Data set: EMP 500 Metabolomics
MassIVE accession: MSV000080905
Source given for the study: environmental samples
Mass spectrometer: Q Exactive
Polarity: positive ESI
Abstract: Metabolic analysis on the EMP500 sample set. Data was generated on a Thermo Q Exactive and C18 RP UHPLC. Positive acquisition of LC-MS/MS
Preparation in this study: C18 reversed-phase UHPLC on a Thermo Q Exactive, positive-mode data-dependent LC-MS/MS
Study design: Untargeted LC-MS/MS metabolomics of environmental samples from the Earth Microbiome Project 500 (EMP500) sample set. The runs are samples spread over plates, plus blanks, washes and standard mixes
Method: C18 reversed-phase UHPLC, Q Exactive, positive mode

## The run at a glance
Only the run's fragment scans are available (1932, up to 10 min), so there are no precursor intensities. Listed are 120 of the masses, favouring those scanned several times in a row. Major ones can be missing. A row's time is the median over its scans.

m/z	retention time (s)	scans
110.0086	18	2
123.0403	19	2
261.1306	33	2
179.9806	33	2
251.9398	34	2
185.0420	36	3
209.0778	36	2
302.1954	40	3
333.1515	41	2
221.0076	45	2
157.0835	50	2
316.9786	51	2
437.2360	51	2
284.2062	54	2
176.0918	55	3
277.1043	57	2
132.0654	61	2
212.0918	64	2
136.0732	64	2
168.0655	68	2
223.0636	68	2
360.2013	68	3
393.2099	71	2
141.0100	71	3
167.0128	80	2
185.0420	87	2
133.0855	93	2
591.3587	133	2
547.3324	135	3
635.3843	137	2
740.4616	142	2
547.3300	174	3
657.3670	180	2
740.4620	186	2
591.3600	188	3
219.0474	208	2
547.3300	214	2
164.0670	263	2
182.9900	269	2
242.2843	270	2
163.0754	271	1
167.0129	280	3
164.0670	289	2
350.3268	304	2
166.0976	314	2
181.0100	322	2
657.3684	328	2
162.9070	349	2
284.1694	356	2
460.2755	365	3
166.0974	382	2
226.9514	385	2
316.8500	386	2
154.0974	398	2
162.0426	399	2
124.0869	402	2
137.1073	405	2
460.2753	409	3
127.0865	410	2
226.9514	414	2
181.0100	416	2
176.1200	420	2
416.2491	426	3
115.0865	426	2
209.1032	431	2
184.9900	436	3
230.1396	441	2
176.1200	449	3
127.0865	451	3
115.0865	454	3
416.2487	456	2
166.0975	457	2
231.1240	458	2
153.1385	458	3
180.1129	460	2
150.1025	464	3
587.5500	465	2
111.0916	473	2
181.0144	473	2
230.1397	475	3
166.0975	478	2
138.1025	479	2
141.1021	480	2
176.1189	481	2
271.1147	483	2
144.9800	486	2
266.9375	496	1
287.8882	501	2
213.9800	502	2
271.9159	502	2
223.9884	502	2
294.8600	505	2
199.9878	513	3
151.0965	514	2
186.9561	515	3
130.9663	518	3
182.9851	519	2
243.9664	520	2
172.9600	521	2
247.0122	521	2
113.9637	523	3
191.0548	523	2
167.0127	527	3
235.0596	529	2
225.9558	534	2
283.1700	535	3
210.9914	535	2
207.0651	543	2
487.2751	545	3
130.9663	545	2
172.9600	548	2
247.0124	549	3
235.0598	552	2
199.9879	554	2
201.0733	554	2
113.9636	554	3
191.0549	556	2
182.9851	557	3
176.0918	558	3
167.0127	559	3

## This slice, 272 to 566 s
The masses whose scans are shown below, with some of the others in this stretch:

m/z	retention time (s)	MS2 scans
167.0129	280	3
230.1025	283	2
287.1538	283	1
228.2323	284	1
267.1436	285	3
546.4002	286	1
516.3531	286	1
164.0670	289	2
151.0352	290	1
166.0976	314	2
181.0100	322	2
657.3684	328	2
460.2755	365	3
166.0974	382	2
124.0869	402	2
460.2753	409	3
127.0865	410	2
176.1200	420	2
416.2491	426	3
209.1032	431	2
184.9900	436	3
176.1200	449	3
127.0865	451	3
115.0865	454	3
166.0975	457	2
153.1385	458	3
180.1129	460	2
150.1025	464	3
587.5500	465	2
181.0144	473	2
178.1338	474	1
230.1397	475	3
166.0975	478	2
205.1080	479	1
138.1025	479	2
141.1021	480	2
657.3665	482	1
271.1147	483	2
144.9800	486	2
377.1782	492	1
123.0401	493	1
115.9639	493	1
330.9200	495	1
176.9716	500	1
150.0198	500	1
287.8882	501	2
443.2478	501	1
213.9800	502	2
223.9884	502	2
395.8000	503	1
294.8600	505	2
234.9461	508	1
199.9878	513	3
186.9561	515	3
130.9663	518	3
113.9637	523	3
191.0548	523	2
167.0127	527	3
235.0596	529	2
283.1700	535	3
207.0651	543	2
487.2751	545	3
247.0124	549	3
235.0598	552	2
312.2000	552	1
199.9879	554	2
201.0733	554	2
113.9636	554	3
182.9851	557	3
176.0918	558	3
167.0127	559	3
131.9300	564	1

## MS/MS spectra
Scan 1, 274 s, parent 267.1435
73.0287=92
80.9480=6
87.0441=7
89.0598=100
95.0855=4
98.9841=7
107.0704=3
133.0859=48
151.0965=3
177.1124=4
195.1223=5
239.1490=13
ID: C11H23O7+; most likely C11H22O7 as [M+H]+. No structure assigned. Likely class: Carboxylic acids and derivatives.
Structure candidates for C11H22O7 [M+H]+, most likely first:
  O=COCCOCCOCCOCCOCCO (in silico) 0.21
  other 0.79
Peak formulas, by exact mass:
  239.1490: C10H23O6+ (CO lost)
  195.1223: C8H19O5+ (C3H4O2 lost)
  177.1124: C8H17O4+ (C3H6O3 lost)
  89.0598: C4H9O2+ (C7H14O5 lost)
  87.0441: C4H7O2+ (C7H16O5 lost)
  73.0287: C3H5O2+ (C8H18O5 lost)

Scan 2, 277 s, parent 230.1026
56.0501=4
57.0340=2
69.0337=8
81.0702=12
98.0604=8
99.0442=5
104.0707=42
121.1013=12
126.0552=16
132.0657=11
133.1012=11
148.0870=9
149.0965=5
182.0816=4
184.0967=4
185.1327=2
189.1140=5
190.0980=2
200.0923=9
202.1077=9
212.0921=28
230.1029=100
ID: Composition C10H16NO5+; not identified further.
Peak formulas, by exact mass:
  230.1029: C10H16NO5+ (precursor)
  212.0921: C10H14NO4+ (H2O lost)
  202.1077: C9H16NO4+ (CO lost)
  200.0923: C9H14NO4+ (CH2O lost)
  184.0967: C9H14NO3+ (CH2O2 lost)
  182.0816: C9H12NO3+ (CH4O2 lost)
  132.0657: C5H10NO3+ (C5H6O2 lost)
  126.0552: C6H8NO2+ (C4H8O3 lost)
  121.1013: C9H13+ (CH3NO5 lost)
  104.0707: C4H10NO2+ (C6H6O3 lost)
  99.0442: C5H7O2+ (C5H9NO3 lost)
  98.0604: C5H8NO+ (C5H8O4 lost)
  81.0702: C6H9+ (C4H7NO5 lost)
  69.0337: C4H5O+ (C6H11NO4 lost)
  57.0340: C3H5O+ (C7H11NO4 lost)
  56.0501: C3H6N+ (C7H10O5 lost)

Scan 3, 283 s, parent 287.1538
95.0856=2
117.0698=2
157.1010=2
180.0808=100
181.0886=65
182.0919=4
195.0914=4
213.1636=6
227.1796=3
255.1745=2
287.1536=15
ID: C20H19N2+; most likely C20H18N2 as [M+H]+. No structure assigned.
Peak formulas, by exact mass:
  287.1536: C20H19N2+ (precursor)
  195.0914: C13H11N2+ (C7H8 lost)
  181.0886: C13H11N+•
  180.0808: C13H10N+ (C7H9N lost)

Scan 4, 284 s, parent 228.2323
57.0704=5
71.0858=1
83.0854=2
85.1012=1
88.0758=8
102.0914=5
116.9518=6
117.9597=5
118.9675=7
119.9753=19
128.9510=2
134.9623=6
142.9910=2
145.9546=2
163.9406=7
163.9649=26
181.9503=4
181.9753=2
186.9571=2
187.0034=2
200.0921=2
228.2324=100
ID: Composition C14H30NO+; not identified further.

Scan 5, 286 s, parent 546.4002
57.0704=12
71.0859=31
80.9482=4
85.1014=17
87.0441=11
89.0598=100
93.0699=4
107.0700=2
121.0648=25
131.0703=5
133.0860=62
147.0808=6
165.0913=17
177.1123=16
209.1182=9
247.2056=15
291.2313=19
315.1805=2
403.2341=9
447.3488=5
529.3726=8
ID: Tentatively CCCCCCCCCc1ccc(OCCOCCOCCOCCOCCOCCOCCO)cc1 or a related isomer (C29H52O8, [M+NH4]+). Likely class: Benzene and substituted derivatives.
Structure candidates for C29H52O8 [M+NH4]+, most likely first:
  CCCCCCCCCc1ccc(OCCOCCOCCOCCOCCOCCOCCO)cc1 0.22
  CCCCCCC(C)(C)c1ccc(OCCOCCOCCOCCOCCOCCOCCO)cc1 0.18
  other 0.60
Peak formulas, by exact mass:
  529.3726: C29H53O8+ (NH3 lost)
  447.3488: C28H47O4+
  403.2341: C20H35O8+ (C9H21N lost)
  291.2313: C19H31O2+
  247.2056: C17H27O+
  209.1182: C12H17O3+
  165.0913: C10H13O2+
  147.0808: C10H11O+
  131.0703: C6H11O3+
  121.0648: C8H9O+
  87.0441: C4H7O2+
  85.1014: C6H13+
  71.0859: C5H11+
  57.0704: C4H9+

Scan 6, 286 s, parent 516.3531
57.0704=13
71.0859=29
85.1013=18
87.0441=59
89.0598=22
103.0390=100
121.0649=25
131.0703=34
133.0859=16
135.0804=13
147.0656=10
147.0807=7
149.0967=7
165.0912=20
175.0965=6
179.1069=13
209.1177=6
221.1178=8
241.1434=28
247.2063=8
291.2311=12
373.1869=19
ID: Tentatively CCCCCCCCCc1ccc(OCCOCCOCCOCCOCCOCC(=O)O)cc1 or a related isomer (C27H46O8, [M+NH4]+).
Structure candidates for C27H46O8 [M+NH4]+, most likely first:
  CCCCCCCCCc1ccc(OCCOCCOCCOCCOCCOCC(=O)O)cc1 0.42
  CCC(C)CCC(CC)c1ccc(OCCOCCOCCOCCOCCOCC(=O)O)cc1 0.08
  other 0.50
Peak formulas, by exact mass:
  373.1869: C18H29O8+ (C9H21N lost)
  291.2311: C19H31O2+
  247.2063: C17H27O+
  241.1434: C13H21O4+
  221.1178: C13H17O3+
  209.1177: C12H17O3+
  179.1069: C11H15O2+
  175.0965: C8H15O4+
  165.0912: C10H13O2+
  149.0967: C10H13O+
  147.0807: C10H11O+
  147.0656: C6H11O4+
  135.0804: C9H11O+
  131.0703: C6H11O3+
  121.0649: C8H9O+
  103.0390: C4H7O3+
  87.0441: C4H7O2+
  85.1013: C6H13+
  71.0859: C5H11+
  57.0704: C4H9+

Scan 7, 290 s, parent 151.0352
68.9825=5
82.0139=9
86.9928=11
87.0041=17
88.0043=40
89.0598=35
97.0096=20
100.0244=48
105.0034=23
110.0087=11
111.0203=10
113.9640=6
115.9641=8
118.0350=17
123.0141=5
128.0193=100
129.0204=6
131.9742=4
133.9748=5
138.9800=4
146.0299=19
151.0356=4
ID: Probably not a sample metabolite as such: magnesium adduct ion, MgC5H7N2O2+. This scan alone may not settle the call.

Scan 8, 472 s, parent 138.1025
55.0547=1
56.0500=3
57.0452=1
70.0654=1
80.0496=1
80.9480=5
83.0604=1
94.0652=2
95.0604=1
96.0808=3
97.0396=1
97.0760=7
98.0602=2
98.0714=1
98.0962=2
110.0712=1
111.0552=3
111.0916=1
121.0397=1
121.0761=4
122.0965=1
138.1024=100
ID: Best ion formula, uncertain: C7H12N3+.
Peak formulas, by exact mass:
  138.1024: C7H12N3+ (precursor)
  121.0761: C7H9N2+ (NH3 lost)
  111.0916: C6H11N2+ (HCN lost)
  110.0712: C5H8N3+ (C2H4 lost)
  98.0962: C6H12N+ (CN2 lost)
  98.0714: C4H8N3+ (C3H4 lost)
  97.0760: C5H9N2+ (C2H3N lost)
  96.0808: C6H10N+ (CH2N2 lost)
  95.0604: C5H7N2+ (C2H5N lost)
  94.0652: C6H8N+ (CH4N2 lost)
  83.0604: C4H7N2+ (C3H5N lost)
  80.0496: C5H6N+ (C2H6N2 lost)
  70.0654: C4H8N+ (C3H4N2 lost)
  57.0452: C2H5N2+ (C5H7N lost)
  56.0500: C3H6N+ (C4H6N2 lost)
  55.0547: C4H7+ (C3H5N3 lost)

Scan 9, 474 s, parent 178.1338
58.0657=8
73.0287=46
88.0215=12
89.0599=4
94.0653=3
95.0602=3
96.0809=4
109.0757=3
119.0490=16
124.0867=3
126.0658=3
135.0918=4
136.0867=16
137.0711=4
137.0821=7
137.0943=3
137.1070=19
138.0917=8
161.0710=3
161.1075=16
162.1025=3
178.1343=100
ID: Best ion formula, uncertain: C10H16N3+. This scan alone may not settle the call.

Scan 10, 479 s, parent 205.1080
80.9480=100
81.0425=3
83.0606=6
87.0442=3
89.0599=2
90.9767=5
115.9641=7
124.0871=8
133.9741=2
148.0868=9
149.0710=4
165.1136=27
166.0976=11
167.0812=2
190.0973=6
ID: Best ion formula, uncertain: C10H13N4O+. Some main peaks are unassigned, so the spectrum may be mixed.

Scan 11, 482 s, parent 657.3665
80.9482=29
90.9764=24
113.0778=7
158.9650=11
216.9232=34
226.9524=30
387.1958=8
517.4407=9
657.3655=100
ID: Best ion formula, uncertain: C28H58NaO15+. This ion alone may not settle the call. Some main peaks are unassigned, so the spectrum may be mixed.

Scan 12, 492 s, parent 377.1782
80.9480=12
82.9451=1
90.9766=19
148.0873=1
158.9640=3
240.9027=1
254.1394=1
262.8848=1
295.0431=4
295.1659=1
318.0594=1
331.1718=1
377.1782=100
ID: Best ion formula, uncertain: C15H30NaO9+. This ion alone may not settle the call.

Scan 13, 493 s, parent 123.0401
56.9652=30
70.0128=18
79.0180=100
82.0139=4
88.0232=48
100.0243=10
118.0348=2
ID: Probably not a sample metabolite as such: magnesium adduct ion, MgC4H7N2O+. This scan alone may not settle the call.

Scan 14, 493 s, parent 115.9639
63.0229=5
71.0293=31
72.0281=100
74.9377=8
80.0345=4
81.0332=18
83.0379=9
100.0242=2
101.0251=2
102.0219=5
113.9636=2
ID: Probably not a sample metabolite as such: nickel adduct ion, NiC2H4NO+. This scan alone may not settle the call.

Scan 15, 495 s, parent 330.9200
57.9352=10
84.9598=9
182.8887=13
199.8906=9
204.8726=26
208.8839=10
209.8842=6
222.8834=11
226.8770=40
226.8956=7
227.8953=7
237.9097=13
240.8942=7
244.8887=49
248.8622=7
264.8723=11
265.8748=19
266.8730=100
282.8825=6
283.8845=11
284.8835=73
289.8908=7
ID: Likely inorganic or metal-containing ion.

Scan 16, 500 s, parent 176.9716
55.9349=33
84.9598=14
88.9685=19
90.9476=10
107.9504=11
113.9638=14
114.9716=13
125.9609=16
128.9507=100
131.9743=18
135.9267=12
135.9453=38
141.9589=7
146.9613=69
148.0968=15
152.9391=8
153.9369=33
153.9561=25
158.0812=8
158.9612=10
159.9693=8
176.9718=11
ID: Likely inorganic or metal-containing ion.

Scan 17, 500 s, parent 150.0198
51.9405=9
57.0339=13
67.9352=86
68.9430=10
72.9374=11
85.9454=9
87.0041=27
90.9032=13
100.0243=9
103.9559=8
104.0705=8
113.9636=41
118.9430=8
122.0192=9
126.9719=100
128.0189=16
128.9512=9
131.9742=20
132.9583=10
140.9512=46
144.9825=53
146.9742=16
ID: Likely inorganic or metal-containing ion.

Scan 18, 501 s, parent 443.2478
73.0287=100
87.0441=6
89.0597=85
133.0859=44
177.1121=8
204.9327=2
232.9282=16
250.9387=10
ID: C19H39O11+; most likely C19H38O11 as [M+H]+. No structure assigned.
Structure candidates for C19H38O11 [M+H]+, most likely first:
  O=COCCOCCOCCOCCOCCOCCOCCOCCOCCO (in silico) 0.17
  O=C(O)CCOCCOCCOCCOCCOCCOCCOCCOCCO 0.05
  other 0.78
Peak formulas, by exact mass:
  177.1121: C8H17O4+
  89.0597: C4H9O2+
  87.0441: C4H7O2+
  73.0287: C3H5O2+

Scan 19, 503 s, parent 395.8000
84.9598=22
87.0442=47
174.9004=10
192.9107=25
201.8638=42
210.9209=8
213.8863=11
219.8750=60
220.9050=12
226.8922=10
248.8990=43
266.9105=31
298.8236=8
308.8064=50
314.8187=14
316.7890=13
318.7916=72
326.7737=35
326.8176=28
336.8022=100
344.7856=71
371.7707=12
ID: Likely inorganic or metal-containing ion.

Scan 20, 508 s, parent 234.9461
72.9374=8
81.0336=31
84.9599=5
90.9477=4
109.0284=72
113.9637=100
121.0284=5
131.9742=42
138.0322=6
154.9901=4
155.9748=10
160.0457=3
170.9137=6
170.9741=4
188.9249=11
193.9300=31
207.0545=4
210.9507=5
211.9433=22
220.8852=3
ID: Likely inorganic or metal-containing ion. This scan alone may not settle the call.

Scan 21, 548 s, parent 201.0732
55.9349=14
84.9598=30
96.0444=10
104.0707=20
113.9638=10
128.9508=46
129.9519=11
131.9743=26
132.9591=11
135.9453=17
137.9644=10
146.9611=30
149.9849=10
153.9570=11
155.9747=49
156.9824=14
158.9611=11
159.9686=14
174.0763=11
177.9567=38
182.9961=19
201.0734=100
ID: Likely inorganic or metal-containing ion. This scan alone may not settle the call.

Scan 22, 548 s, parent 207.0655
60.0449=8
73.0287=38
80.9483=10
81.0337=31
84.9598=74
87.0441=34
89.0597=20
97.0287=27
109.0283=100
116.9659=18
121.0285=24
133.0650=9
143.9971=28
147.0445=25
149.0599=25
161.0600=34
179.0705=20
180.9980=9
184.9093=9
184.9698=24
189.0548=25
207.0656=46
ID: C11H11O4+; most likely C11H10O4 as [M+H]+. No structure assigned.
Peak formulas, by exact mass:
  207.0656: C11H11O4+ (precursor)
  189.0548: C11H9O3+ (H2O lost)
  179.0705: C10H11O3+ (CO lost)
  161.0600: C10H9O2+ (CH2O2 lost)
  149.0599: C9H9O2+ (C2H2O2 lost)
  147.0445: C9H7O2+ (C2H4O2 lost)
  133.0650: C9H9O+ (C2H2O3 lost)
  121.0285: C7H5O2+ (C4H6O2 lost)
  109.0283: C6H5O2+ (C5H6O2 lost)
  97.0287: C5H5O2+ (C6H6O2 lost)
  87.0441: C4H7O2+ (C7H4O2 lost)
  81.0337: C5H5O+ (C6H6O3 lost)
  73.0287: C3H5O2+ (C8H6O2 lost)

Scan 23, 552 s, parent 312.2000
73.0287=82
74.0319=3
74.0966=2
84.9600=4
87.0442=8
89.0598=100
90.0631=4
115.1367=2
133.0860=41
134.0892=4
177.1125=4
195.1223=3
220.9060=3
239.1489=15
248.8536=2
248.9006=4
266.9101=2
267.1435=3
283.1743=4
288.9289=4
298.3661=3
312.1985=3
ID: By mass alone: 89.0598 C4H9O2+, 87.0442 C4H7O2+, 73.0287 C3H5O2+. Commonly read as 89.0598 (polyethylene glycol unit), though other structures fit.

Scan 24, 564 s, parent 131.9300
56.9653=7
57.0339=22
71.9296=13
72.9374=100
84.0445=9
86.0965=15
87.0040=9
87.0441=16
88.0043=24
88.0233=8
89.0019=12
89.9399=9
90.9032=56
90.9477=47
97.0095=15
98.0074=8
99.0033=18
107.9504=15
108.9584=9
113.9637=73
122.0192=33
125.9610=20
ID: Probably not a sample metabolite as such: iron adduct ion, FeC2H3NCl+.

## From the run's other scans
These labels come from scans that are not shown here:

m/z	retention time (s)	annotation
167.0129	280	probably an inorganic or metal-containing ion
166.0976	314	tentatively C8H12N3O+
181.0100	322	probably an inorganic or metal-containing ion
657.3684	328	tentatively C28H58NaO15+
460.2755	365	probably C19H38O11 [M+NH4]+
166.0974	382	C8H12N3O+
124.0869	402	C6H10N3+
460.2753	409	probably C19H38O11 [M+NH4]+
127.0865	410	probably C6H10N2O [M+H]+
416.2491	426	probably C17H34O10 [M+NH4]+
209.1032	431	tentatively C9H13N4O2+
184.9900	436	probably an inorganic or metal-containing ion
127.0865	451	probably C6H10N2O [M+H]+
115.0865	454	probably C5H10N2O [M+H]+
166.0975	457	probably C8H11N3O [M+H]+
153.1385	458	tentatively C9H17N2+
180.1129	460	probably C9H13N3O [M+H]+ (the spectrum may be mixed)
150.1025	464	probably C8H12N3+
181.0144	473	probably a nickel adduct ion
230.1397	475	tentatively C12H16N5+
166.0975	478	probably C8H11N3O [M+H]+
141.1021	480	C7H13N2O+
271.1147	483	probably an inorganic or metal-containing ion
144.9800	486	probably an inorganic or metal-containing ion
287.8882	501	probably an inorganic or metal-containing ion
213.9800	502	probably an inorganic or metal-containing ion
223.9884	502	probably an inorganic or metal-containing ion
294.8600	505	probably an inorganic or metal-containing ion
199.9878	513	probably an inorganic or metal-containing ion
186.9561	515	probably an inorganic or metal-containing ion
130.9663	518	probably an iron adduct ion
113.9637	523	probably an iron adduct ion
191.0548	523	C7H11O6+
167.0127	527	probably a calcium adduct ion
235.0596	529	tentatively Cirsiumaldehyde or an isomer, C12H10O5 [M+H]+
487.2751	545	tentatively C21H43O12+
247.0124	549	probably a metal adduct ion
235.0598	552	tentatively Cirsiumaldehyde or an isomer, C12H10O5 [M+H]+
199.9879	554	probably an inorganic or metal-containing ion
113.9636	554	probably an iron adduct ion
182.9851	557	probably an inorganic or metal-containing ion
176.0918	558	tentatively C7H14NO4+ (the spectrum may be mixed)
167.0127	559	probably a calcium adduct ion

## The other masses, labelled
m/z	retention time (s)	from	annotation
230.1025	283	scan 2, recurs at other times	C10H16NO5+ (perhaps background, or a peak's tail)
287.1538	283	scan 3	probably C20H18N2 [M+H]+
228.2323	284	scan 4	probably C14H30NO+
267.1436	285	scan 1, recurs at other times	probably C11H22O7 [M+H]+ (perhaps background, or a peak's tail)
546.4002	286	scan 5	tentatively CCCCCCCCCc1ccc(OCCOCCOCCOCCOCCOCCOCCO)cc1 or an isomer, C29H52O8 [M+NH4]+, usually a lab contaminant
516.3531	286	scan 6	tentatively CCCCCCCCCc1ccc(OCCOCCOCCOCCOCCOCC(=O)O)cc1 or an isomer, C27H46O8 [M+NH4]+, usually a lab contaminant
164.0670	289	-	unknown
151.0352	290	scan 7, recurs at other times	probably a magnesium adduct ion (perhaps background, or a peak's tail)
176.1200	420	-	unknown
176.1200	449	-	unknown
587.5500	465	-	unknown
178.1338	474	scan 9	tentatively C10H16N3+
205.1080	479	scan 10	tentatively C10H13N4O+ (the spectrum may be mixed)
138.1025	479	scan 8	tentatively C7H12N3+
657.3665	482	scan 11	tentatively C28H58NaO15+ (the spectrum may be mixed)
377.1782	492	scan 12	tentatively C15H30NaO9+
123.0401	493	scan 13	probably a magnesium adduct ion
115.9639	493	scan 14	probably a nickel adduct ion
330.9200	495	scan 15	probably an inorganic or metal-containing ion
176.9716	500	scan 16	probably an inorganic or metal-containing ion
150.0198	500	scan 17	probably an inorganic or metal-containing ion
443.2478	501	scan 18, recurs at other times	probably C19H38O11 [M+H]+ (perhaps background, or a peak's tail)
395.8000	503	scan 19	probably an inorganic or metal-containing ion
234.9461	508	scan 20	probably an inorganic or metal-containing ion
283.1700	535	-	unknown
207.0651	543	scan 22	probably C11H10O4 [M+H]+
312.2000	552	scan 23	unknown
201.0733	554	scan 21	probably an inorganic or metal-containing ion
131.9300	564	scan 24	probably an iron adduct ion